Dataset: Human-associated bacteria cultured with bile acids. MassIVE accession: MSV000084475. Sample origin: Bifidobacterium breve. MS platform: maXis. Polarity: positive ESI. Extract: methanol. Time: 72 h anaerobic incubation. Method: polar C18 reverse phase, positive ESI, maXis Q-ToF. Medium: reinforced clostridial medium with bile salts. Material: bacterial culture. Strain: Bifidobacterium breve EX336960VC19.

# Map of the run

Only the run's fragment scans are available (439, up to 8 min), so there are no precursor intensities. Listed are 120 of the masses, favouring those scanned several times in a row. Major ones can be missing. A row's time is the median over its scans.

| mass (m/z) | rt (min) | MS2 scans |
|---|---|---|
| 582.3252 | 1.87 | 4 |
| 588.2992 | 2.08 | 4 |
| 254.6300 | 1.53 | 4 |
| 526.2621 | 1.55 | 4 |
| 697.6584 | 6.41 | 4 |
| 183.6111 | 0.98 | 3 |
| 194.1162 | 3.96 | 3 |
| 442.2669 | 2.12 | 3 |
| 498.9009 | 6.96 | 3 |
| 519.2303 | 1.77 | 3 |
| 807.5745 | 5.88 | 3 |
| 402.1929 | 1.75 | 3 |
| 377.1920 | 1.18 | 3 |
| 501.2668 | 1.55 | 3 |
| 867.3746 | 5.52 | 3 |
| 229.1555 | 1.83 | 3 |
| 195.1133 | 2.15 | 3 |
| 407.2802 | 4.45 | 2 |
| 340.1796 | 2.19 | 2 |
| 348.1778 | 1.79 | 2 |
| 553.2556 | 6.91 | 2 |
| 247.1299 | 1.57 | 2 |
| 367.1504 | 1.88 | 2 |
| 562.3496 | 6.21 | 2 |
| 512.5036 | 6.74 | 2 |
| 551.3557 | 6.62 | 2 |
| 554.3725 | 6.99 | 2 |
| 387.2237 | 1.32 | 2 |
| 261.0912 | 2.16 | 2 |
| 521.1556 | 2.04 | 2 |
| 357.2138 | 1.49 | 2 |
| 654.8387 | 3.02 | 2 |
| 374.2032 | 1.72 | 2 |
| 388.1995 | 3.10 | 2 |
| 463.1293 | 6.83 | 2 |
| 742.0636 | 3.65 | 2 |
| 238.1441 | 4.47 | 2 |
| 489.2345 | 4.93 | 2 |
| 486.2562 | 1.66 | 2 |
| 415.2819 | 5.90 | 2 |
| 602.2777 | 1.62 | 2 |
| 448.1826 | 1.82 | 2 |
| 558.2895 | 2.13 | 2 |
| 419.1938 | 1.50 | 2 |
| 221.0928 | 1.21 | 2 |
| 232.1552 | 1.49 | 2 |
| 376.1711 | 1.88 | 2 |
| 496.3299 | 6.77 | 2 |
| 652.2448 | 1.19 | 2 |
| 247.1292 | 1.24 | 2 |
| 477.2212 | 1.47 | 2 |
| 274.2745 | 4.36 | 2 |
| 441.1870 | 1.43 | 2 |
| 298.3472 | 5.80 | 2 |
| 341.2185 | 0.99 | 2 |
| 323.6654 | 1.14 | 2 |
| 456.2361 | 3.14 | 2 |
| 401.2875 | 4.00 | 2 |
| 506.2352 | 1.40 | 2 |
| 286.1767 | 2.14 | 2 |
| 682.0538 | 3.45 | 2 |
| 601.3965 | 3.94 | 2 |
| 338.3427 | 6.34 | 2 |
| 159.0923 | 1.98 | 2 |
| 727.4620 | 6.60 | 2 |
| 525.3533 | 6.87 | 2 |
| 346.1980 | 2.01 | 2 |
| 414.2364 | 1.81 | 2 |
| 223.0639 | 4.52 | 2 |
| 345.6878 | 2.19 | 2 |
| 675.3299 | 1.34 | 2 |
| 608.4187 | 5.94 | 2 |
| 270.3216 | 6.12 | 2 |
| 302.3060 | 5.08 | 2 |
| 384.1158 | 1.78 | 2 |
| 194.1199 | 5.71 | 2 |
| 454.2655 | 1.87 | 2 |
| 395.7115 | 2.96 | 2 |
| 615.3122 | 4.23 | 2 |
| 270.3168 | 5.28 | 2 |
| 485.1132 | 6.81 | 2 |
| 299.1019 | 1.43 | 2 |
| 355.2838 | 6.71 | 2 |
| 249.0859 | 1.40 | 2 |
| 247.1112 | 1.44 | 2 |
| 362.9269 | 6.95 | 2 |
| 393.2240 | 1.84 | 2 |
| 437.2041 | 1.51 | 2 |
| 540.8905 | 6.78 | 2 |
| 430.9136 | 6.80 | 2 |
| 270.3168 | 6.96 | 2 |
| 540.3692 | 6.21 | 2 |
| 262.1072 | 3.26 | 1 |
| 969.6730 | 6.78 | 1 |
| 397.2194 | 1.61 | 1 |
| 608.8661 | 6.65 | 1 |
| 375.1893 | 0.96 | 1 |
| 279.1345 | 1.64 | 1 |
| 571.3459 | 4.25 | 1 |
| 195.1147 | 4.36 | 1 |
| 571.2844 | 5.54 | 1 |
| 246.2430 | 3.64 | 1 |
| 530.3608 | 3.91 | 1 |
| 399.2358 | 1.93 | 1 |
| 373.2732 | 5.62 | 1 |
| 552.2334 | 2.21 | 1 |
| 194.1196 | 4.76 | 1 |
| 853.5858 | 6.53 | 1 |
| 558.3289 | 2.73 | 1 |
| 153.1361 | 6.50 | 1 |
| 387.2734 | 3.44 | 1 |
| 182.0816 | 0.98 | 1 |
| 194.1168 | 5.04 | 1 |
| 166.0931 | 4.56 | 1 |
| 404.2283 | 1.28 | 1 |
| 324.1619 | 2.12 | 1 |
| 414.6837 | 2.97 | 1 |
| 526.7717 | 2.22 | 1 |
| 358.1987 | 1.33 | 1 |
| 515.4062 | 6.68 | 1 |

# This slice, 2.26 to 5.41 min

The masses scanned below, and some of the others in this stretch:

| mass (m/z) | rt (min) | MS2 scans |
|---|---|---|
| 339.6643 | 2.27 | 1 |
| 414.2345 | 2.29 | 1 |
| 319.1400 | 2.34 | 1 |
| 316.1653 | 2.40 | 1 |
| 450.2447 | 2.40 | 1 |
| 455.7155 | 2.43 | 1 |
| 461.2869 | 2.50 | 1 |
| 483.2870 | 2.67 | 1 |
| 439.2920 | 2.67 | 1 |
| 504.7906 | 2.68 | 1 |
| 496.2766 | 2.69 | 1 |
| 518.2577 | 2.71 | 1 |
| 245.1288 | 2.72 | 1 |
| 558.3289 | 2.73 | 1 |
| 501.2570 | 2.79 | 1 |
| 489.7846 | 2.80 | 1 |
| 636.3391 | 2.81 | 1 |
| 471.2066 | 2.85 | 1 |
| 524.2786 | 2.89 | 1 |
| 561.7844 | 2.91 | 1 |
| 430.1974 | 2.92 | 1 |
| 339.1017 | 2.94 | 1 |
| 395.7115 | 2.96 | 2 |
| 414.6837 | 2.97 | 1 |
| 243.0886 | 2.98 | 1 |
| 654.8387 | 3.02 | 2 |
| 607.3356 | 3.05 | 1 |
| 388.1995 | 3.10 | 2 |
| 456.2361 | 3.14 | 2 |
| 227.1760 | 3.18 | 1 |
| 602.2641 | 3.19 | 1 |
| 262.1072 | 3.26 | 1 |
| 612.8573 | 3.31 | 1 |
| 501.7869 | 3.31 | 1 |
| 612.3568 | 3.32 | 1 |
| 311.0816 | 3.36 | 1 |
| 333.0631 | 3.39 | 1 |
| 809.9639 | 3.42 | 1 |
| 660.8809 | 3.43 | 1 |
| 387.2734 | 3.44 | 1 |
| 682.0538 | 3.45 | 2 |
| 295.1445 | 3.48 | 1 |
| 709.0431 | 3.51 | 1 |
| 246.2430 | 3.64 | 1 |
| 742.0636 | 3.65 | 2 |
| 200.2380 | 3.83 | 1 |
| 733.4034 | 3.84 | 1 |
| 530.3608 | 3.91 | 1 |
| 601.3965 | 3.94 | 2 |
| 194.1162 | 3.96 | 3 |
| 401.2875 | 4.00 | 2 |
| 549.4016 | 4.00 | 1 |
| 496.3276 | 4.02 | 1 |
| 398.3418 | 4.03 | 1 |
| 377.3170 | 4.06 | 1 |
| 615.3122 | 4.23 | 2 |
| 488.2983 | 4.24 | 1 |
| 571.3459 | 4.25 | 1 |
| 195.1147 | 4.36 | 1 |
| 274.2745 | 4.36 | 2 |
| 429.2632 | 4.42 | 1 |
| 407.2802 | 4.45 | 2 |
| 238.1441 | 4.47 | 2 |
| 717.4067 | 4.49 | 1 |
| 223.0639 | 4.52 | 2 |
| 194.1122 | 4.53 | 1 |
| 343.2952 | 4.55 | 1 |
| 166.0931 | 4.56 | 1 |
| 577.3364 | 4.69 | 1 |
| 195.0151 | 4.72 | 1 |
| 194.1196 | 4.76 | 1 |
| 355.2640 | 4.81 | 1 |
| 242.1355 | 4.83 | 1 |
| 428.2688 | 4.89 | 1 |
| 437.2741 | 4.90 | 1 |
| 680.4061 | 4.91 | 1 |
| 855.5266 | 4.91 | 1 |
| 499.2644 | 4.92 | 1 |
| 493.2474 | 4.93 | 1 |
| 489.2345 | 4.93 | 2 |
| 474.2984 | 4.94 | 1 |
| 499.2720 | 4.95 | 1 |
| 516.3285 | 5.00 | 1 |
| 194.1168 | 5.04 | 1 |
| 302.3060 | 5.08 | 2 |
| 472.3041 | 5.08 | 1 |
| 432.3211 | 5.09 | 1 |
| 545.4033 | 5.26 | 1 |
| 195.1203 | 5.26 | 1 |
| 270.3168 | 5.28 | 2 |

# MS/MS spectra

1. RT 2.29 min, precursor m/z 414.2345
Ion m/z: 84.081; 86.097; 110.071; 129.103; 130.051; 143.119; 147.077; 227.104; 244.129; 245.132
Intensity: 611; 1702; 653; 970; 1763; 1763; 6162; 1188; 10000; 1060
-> Ion C18H32N5O6+, likely [M+H]+ of C18H31N5O6; structure open.
Peaks: 244.129 C10H18N3O4+ | 227.104 C13H13N3O+• | 147.077 C5H11N2O3+ | 143.119 C7H15N2O+ | 130.051 C5H8NO3+ | 129.103 C6H13N2O+ | 110.071 C5H8N3+ | 86.097 C5H12N+ | 84.081 C5H10N+

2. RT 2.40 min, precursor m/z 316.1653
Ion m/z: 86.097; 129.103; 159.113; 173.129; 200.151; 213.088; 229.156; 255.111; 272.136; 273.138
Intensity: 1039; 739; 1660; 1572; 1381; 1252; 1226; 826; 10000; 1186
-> Small ions: 129.103 C6H13N2O+, 86.097 C5H12N+. No confident formula. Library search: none.

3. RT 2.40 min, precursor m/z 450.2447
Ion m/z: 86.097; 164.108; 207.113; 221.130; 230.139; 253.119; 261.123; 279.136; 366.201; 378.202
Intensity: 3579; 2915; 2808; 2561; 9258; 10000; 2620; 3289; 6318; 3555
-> Probably not a sample metabolite as such: magnesium adduct ion, MgC18H39N4O5Cl+. This scan alone may not settle the call.

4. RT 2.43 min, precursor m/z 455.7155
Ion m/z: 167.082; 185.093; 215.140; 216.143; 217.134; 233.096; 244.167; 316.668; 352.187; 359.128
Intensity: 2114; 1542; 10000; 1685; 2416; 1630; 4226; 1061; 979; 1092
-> No confident formula. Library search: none.

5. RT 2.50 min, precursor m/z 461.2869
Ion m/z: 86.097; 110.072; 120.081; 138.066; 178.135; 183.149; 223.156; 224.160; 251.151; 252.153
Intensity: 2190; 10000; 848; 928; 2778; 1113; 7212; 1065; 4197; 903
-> Small ions: 138.066 C6H8N3O+, 120.081 C8H10N+, 86.097 C5H12N+. No confident formula. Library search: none.

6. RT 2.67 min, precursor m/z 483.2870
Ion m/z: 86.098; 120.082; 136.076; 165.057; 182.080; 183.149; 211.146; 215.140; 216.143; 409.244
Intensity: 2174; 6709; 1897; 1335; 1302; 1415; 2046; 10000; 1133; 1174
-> Small ions: 136.076 C8H10NO+, 120.082 C8H10N+. No confident formula. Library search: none.

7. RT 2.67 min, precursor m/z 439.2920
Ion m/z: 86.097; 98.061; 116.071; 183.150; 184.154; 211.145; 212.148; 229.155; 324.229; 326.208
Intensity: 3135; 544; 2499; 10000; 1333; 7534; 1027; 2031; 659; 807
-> Ion C22H39N4O5+, likely [M+H]+ of C22H38N4O5; structure open.
Peaks: 326.208 C16H28N3O4+ | 324.229 C17H30N3O3+ | 229.155 C11H21N2O3+ | 211.145 C11H19N2O2+ | 183.150 C10H19N2O+ | 116.071 C5H10NO2+ | 98.061 C5H8NO+ | 86.097 C5H12N+
Possible structures for C22H38N4O5 [M+H]+ (probability): CC(C)CC(N)C(=O)N1CCCC1C(=O)NC(CC(C)C)C(=O)N1CCCC1C(=O)O (in silico): 0.07 | CCC(C)C(N)C(=O)N1CCCC1C(=O)NC(CC(C)C)C(=O)N1CCCC1C(=O)O (in silico): 0.04 | CCC(C)C(NC(=O)C1CCCN1C(=O)C(N)CC(C)C)C(=O)N1CCCC1C(=O)O (in silico): 0.03 | not listed: 0.86

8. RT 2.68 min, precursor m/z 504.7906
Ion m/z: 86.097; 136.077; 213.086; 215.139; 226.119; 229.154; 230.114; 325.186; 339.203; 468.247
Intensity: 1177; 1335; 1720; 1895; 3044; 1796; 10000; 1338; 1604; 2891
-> Small ions: 86.097 C5H12N+. No confident formula. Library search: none.

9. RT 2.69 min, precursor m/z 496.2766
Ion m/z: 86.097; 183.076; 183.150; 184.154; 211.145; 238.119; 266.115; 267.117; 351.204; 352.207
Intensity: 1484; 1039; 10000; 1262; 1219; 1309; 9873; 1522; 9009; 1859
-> Ion C23H38N5O7+, likely [M+H]+ of C23H37N5O7; structure open. Likely class: Polypeptides.
Peaks: 266.115 C12H16N3O4+ | 238.119 C11H16N3O3+ | 183.150 C10H19N2O+ | 183.076 C8H11N2O3+ | 86.097 C5H12N+
Possible structures for C23H37N5O7 [M+H]+ (probability): CCC(C)C(NC(=O)C1CCCN1C(=O)CNC(=O)C1CCC(=O)N1)C(=O)NC(C(=O)O)C(C)C (in silico): 0.15 | CC(C)CC(NC(=O)C1CCCN1C(=O)CNC(=O)C1CCC(=O)N1)C(=O)NC(C(=O)O)C(C)C (in silico): 0.04 | not listed: 0.81

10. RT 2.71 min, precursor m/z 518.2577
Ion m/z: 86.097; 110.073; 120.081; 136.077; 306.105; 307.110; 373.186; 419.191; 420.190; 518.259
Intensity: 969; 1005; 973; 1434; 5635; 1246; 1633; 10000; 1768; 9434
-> Elutes with scan 9, and the two masses fit one molecule, C23H37N5O7, as [M+H]+ there and [M+Na]+ here. The ion is then C23H37N5NaO7+.
Peaks: 518.259 C23H37N5NaO7+ (precursor) | 120.081 C8H10N+ | 86.097 C5H12N+

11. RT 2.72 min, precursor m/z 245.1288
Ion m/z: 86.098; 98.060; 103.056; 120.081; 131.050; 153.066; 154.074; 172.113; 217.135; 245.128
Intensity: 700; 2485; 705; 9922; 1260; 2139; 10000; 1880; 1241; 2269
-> Ion formula C14H17N2O2+; adduct and structure open. Likely class: Carboxylic acids and derivatives.
Peaks: 245.128 C14H17N2O2+ (precursor) | 172.113 C12H14N+ | 154.074 C7H10N2O2+• | 153.066 C7H9N2O2+ | 131.050 C9H7O+ | 120.081 C8H10N+ | 98.060 C5H8NO+

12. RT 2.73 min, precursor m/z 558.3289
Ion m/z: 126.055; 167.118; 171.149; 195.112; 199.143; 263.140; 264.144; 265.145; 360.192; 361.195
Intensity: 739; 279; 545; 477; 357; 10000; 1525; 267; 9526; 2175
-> [M+H]+ of C29H43N5O6; probably CC(C)C(N)C(=O)NC(C(=O)N1CCCC1C(=O)N1CCCC1C(=O)NC(Cc1ccccc1)C(=O)O)C(C)C or a near isomer.
Peaks: 360.192 C19H26N3O4+ | 263.140 C14H19N2O3+ | 195.112 C10H15N2O2+ | 171.149 C9H19N2O+ | 126.055 C6H8NO2+

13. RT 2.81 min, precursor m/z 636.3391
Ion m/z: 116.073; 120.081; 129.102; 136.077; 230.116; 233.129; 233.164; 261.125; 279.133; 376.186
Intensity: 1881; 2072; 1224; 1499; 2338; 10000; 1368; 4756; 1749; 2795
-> Ion C34H46N5O7+, likely [M+H]+ of C34H45N5O7; structure open.
Peaks: 376.186 C19H26N3O5+ | 279.133 C14H19N2O4+ | 261.125 C17H15N3+• | 233.164 C14H21N2O+ | 233.129 C13H17N2O2+ | 129.102 C6H13N2O+ | 120.081 C8H10N+

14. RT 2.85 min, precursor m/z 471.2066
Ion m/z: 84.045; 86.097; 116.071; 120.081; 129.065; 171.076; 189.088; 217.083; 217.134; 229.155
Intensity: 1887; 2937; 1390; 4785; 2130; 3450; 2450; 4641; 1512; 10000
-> Small ions: 171.076 C7H11N2O3+, 129.065 C5H9N2O2+, 120.081 C8H10N+, 116.071 C5H10NO2+, 86.097 C5H12N+, 84.045 C4H6NO+. No confident formula. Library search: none.

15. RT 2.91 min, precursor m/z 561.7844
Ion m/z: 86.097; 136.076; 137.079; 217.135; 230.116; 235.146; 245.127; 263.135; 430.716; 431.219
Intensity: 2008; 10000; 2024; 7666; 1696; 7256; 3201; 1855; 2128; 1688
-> Small ions: 136.076 C8H10NO+. No confident formula. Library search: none.

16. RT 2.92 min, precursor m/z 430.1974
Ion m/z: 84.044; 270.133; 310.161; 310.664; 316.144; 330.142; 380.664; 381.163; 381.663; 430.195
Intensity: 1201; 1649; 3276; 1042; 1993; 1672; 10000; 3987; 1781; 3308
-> Small ions: 84.044 C4H6NO+. No confident formula. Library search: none.

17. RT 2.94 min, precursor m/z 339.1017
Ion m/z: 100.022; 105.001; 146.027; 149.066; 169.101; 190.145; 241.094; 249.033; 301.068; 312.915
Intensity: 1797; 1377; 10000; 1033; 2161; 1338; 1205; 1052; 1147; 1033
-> Ion formula probably C15H19N2O5S+.
Peaks: 249.033 C11H9N2O3S+ | 241.094 C11H15NO5+• | 190.145 C12H18N2+• | 169.101 C13H13+ | 146.027 C5H8NO2S+ | 105.001 C3H5O2S+ | 100.022 C4H6NS+
Possible structures for C15H18N2O5S [M+H]+ (probability): CCOC(=O)c1ccc(NC(=O)C(O)C2SCCNC2=O)cc1 (in silico): 0.11 | not listed: 0.89

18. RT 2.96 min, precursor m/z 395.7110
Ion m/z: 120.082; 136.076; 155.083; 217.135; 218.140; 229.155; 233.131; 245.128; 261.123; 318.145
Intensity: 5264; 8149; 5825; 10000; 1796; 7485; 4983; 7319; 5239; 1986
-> Small ions: 136.076 C8H10NO+, 120.082 C8H10N+. No confident formula. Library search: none.

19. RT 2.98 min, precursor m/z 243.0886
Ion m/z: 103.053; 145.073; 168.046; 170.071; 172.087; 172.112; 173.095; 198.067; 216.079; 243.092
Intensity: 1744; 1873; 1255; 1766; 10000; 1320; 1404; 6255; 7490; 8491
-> Precursor loses CH3NO to 198.067. Small ions: 170.071 C10H8N3+, 103.053 C8H7+. No confident formula. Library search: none.

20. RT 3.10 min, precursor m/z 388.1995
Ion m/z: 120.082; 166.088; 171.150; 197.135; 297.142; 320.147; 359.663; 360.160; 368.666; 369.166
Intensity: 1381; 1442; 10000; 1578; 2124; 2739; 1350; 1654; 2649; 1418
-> Small ions: 171.150 C9H19N2O+, 120.082 C8H10N+. No confident formula. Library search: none.

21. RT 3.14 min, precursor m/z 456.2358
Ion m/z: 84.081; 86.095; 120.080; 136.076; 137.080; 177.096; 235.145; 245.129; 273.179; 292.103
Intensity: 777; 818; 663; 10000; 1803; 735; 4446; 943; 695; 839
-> Small ions: 136.076 C8H10NO+, 120.080 C8H10N+, 84.081 C5H10N+. No confident formula. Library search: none.

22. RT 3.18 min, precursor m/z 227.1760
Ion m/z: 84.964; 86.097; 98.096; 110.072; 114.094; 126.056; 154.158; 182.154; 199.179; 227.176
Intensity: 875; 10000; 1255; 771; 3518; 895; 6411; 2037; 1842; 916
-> Ion formula C12H23N2O2+; adduct and structure open. This scan alone may not settle the call.
Peaks: 227.176 C12H23N2O2+ (precursor) | 199.179 C11H23N2O+ | 182.154 C11H20NO+ | 98.096 C6H12N+ | 86.097 C5H12N+
Possible structures (probability): Cyclo(L-leucyl-leucyl), CC(C)CC1NC(=O)C(CC(C)C)NC1=O as [M+H]+: 0.14 | Leucylleucine, CC(C)CC(N)C(=O)NC(CC(C)C)C(=O)O as [M+H-H2O]+: 0.13 | Cyclo-(Leu-Ile), CCC(C)C1N=C(O)C(CC(C)C)N=C1O as [M+H]+: 0.05 | not listed: 0.68

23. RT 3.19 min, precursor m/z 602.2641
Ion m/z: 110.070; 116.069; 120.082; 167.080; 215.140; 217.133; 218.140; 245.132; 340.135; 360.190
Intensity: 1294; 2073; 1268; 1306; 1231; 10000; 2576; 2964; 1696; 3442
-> Ion C29H40N5O7S+, likely [M+H]+ of C29H39N5O7S; structure open. This scan alone may not settle the call.
Peaks: 217.133 C13H17N2O+ | 215.140 C10H19N2O3+ | 167.080 C6H9N5O+•
Possible structures for C29H39N5O7S [M+H]+ (probability): CSCCC(NC(=O)C1CCC(=O)N1)C(=O)N1CCCC1C(=O)NC(Cc1ccccc1)C(=O)N1CCCC1C(=O)O (in silico): 0.18 | not listed: 0.82

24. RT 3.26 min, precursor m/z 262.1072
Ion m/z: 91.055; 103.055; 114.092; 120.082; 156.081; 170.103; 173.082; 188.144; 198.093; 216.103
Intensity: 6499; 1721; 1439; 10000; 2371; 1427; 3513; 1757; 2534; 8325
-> Ion formula probably C14H16NO4+. This scan alone may not settle the call.

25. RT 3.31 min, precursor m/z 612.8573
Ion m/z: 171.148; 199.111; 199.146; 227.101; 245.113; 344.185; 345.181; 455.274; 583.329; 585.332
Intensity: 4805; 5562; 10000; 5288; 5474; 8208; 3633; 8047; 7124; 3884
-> No confident formula. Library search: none.

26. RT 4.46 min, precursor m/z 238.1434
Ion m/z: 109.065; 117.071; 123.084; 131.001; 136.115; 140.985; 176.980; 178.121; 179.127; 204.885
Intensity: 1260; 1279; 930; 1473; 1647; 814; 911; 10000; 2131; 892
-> Ion formula C13H20NO3+; adduct and structure open. This scan alone may not settle the call.

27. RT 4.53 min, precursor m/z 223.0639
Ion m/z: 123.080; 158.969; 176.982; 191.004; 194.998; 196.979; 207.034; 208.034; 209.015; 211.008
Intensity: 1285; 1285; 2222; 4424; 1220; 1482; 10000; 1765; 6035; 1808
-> Ion formula probably C9H19S3+. This scan alone may not settle the call. Much of the strong signal is not assigned to this ion.

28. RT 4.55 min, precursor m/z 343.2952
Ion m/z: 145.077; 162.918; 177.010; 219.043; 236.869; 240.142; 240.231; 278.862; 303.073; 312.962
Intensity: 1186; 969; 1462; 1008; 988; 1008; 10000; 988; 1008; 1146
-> Ion formula probably C19H39N2O3+. Likely class: Carboxylic acids and derivatives.
Peaks: 240.231 C15H30NO+

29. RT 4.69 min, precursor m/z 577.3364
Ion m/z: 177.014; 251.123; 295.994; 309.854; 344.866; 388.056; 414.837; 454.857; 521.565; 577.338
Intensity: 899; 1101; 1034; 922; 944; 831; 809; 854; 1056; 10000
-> Ion formula probably C30H50NaO9+. Another ion of the same compound would help confirm this.

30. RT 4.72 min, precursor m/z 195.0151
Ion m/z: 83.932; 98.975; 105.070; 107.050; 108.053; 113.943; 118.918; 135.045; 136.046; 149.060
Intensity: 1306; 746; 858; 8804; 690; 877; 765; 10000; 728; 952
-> No confident formula. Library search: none.

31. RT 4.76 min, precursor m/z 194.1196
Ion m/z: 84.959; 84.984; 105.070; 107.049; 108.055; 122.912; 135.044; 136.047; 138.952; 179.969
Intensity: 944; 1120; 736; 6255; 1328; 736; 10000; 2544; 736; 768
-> No confident formula. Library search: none.

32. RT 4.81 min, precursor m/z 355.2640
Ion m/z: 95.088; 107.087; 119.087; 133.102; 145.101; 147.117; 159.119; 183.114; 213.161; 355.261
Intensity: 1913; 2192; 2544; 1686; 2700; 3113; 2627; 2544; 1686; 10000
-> Ion formula C24H35O2+; adduct and structure open.

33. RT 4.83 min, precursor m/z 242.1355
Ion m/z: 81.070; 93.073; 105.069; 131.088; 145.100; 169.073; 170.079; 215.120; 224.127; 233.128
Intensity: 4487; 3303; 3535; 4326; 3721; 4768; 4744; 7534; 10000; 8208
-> No confident formula. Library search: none.

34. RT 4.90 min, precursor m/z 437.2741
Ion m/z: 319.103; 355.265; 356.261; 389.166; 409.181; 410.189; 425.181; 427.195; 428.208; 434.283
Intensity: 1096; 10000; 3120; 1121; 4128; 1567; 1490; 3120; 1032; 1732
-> Ion formula probably C25H41O4S+. This scan alone may not settle the call. Much of the strong signal is not assigned to this ion.

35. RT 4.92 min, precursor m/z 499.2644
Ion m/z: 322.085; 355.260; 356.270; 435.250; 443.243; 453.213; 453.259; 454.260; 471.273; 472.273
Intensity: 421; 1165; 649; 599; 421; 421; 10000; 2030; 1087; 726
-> Ion formula probably C27H40NaO7+. This scan alone may not settle the call.
Peaks: 471.273 C26H40NaO6+ | 453.259 C26H38NaO5+ | 443.243 C26H35O6+ | 435.250 C26H36NaO4+ | 355.260 C22H36NaO2+

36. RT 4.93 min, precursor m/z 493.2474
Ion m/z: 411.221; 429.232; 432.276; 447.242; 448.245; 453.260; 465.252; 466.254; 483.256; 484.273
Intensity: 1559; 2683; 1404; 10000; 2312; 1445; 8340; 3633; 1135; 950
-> Ion formula probably C27H33N4O5+. This scan alone may not settle the call.

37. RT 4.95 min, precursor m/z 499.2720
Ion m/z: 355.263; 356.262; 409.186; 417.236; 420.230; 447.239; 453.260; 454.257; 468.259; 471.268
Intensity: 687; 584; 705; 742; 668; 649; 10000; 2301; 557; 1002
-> Ion formula probably C29H39O7+. This scan alone may not settle the call.

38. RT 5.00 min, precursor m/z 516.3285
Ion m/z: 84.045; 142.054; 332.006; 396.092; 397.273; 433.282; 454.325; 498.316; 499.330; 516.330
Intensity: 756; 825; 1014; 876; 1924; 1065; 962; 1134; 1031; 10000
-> Ion formula C28H47NNaO6+; adduct and structure open. This scan alone may not settle the call.

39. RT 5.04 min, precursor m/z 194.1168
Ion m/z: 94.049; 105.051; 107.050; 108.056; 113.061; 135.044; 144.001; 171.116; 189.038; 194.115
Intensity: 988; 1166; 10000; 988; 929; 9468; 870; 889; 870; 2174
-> Ion formula probably C11H16NO2+. This scan alone may not settle the call.
Peaks: 194.115 C11H16NO2+ (precursor) | 135.044 C8H7O2+ | 107.050 C7H7O+

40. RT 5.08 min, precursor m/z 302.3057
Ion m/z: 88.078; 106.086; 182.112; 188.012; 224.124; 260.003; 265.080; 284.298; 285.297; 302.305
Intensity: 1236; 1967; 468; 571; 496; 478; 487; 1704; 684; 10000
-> Ion formula C18H40NO2+; adduct and structure open.

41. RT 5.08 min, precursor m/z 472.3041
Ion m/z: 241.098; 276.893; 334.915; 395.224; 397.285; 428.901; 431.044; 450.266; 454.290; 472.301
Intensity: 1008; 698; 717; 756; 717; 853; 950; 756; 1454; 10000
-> Ion formula C26H43NNaO5+; adduct and structure open. This scan alone may not settle the call.

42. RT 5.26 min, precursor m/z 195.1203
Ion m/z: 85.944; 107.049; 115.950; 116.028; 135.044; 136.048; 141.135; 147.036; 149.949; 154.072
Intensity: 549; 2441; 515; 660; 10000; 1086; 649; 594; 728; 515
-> Ion formula probably C11H16NO2+. What was isolated is the M+1 isotope of that ion.

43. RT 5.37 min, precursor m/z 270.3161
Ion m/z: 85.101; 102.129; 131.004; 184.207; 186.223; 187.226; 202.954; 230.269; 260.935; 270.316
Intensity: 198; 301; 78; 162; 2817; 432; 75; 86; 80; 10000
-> Ion formula C18H40N+; adduct and structure open. This scan alone may not settle the call.

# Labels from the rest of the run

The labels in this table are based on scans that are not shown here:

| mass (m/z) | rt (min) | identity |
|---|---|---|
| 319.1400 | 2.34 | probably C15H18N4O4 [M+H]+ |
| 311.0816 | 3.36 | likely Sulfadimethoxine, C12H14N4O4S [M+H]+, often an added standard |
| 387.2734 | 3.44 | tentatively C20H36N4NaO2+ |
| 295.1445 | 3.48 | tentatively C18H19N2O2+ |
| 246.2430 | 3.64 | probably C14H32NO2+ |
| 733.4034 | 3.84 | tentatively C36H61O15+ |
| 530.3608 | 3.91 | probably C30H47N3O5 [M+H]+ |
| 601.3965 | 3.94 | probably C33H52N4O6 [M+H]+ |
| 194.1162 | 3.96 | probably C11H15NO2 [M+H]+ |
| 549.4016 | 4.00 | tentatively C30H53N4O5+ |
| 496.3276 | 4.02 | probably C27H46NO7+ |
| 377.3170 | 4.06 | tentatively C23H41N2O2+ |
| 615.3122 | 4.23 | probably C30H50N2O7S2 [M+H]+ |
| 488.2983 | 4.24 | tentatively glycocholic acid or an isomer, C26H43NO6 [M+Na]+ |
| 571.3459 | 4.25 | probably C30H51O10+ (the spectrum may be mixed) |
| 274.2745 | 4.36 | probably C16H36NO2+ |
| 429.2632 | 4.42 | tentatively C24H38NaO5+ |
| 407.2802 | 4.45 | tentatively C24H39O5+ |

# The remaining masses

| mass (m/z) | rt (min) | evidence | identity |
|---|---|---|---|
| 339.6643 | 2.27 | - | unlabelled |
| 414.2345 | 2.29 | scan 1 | probably C18H31N5O6 [M+H]+ |
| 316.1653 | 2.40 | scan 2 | unlabelled |
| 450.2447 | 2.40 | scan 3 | probably a magnesium adduct ion |
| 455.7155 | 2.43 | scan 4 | unlabelled |
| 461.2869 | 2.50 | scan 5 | unlabelled |
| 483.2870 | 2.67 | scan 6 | unlabelled |
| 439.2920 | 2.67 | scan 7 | probably C22H38N4O5 [M+H]+ |
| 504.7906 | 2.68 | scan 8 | unlabelled |
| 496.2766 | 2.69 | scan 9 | probably C23H37N5O7 [M+H]+ |
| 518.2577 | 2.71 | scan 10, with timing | probably [M+Na]+ of the molecule that gives 496.2766 (C23H37N5O7) |
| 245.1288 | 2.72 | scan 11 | C14H17N2O2+ |
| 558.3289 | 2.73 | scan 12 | likely CC(C)C(N)C(=O)NC(C(=O)N1CCCC1C(=O)N1CCCC1C(=O)NC(Cc1ccccc1)C(=O)O)C(C)C or an isomer, C29H43N5O6 [M+H]+ |
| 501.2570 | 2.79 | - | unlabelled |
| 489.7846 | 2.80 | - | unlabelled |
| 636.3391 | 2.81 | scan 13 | probably C34H45N5O7 [M+H]+ |
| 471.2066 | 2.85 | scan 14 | unlabelled |
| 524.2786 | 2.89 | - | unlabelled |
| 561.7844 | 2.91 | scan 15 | unlabelled |
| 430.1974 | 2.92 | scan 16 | unlabelled |
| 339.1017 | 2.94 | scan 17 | tentatively C15H19N2O5S+ |
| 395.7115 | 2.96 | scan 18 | unlabelled |
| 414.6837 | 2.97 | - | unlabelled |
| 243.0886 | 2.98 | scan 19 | unlabelled |
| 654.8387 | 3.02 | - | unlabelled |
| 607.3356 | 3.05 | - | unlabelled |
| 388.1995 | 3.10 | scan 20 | unlabelled |
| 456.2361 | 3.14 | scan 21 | unlabelled |
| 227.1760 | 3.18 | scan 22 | probably C12H23N2O2+ |
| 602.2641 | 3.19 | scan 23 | probably C29H39N5O7S [M+H]+ |
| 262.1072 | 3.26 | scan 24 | tentatively C14H16NO4+ |
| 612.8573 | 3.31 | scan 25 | unlabelled |
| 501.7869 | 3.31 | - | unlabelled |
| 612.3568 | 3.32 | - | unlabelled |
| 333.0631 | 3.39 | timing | probably [M+Na]+ of the molecule that gives 311.0816 (likely Sulfadimethoxine), often an added standard |
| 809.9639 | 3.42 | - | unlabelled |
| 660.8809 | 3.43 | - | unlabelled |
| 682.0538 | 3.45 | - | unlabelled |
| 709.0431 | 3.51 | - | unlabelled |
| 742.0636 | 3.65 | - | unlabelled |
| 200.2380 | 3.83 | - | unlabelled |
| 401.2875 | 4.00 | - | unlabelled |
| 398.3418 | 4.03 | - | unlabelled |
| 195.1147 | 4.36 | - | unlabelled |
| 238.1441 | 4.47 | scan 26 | probably C13H20NO3+ |
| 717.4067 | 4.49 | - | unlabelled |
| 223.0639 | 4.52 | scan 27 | tentatively C9H19S3+ (the spectrum may be mixed) |
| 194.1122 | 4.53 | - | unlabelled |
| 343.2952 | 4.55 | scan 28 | tentatively C19H39N2O3+ |
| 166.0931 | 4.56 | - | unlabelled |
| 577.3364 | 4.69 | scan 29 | tentatively C30H50NaO9+ |
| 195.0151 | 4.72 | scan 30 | unlabelled |
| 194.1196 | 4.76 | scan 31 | unlabelled |
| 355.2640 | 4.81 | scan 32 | probably C24H35O2+ |
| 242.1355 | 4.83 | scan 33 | unlabelled |
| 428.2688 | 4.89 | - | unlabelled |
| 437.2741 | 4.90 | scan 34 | tentatively C25H41O4S+ (the spectrum may be mixed) |
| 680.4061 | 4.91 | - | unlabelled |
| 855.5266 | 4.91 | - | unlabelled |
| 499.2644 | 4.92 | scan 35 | tentatively C27H40NaO7+ |
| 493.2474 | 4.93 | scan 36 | tentatively C27H33N4O5+ |
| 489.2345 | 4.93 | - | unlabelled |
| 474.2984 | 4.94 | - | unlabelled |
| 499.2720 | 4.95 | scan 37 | tentatively C29H39O7+ |
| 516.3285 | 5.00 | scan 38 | probably C28H47NNaO6+ |
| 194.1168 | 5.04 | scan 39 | tentatively C11H16NO2+ |
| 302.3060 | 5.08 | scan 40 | probably C18H40NO2+ |
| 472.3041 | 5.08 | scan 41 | probably C26H43NNaO5+ |
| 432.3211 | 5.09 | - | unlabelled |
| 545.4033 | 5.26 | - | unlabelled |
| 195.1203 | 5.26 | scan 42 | perhaps an isotope peak of C11H16NO2+ |
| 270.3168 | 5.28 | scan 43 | probably C18H40N+ |

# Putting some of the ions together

- At 2.69 min, 2 masses probably come from one molecule, C23H37N5O7: 496.2766 [M+H]+ and 518.2577 [M+Na]+.
- At 3.36 min, 2 masses probably come from one molecule, likely Sulfadimethoxine (C12H14N4O4S), often an added standard: 311.0816 [M+H]+ and 333.0631 [M+Na]+.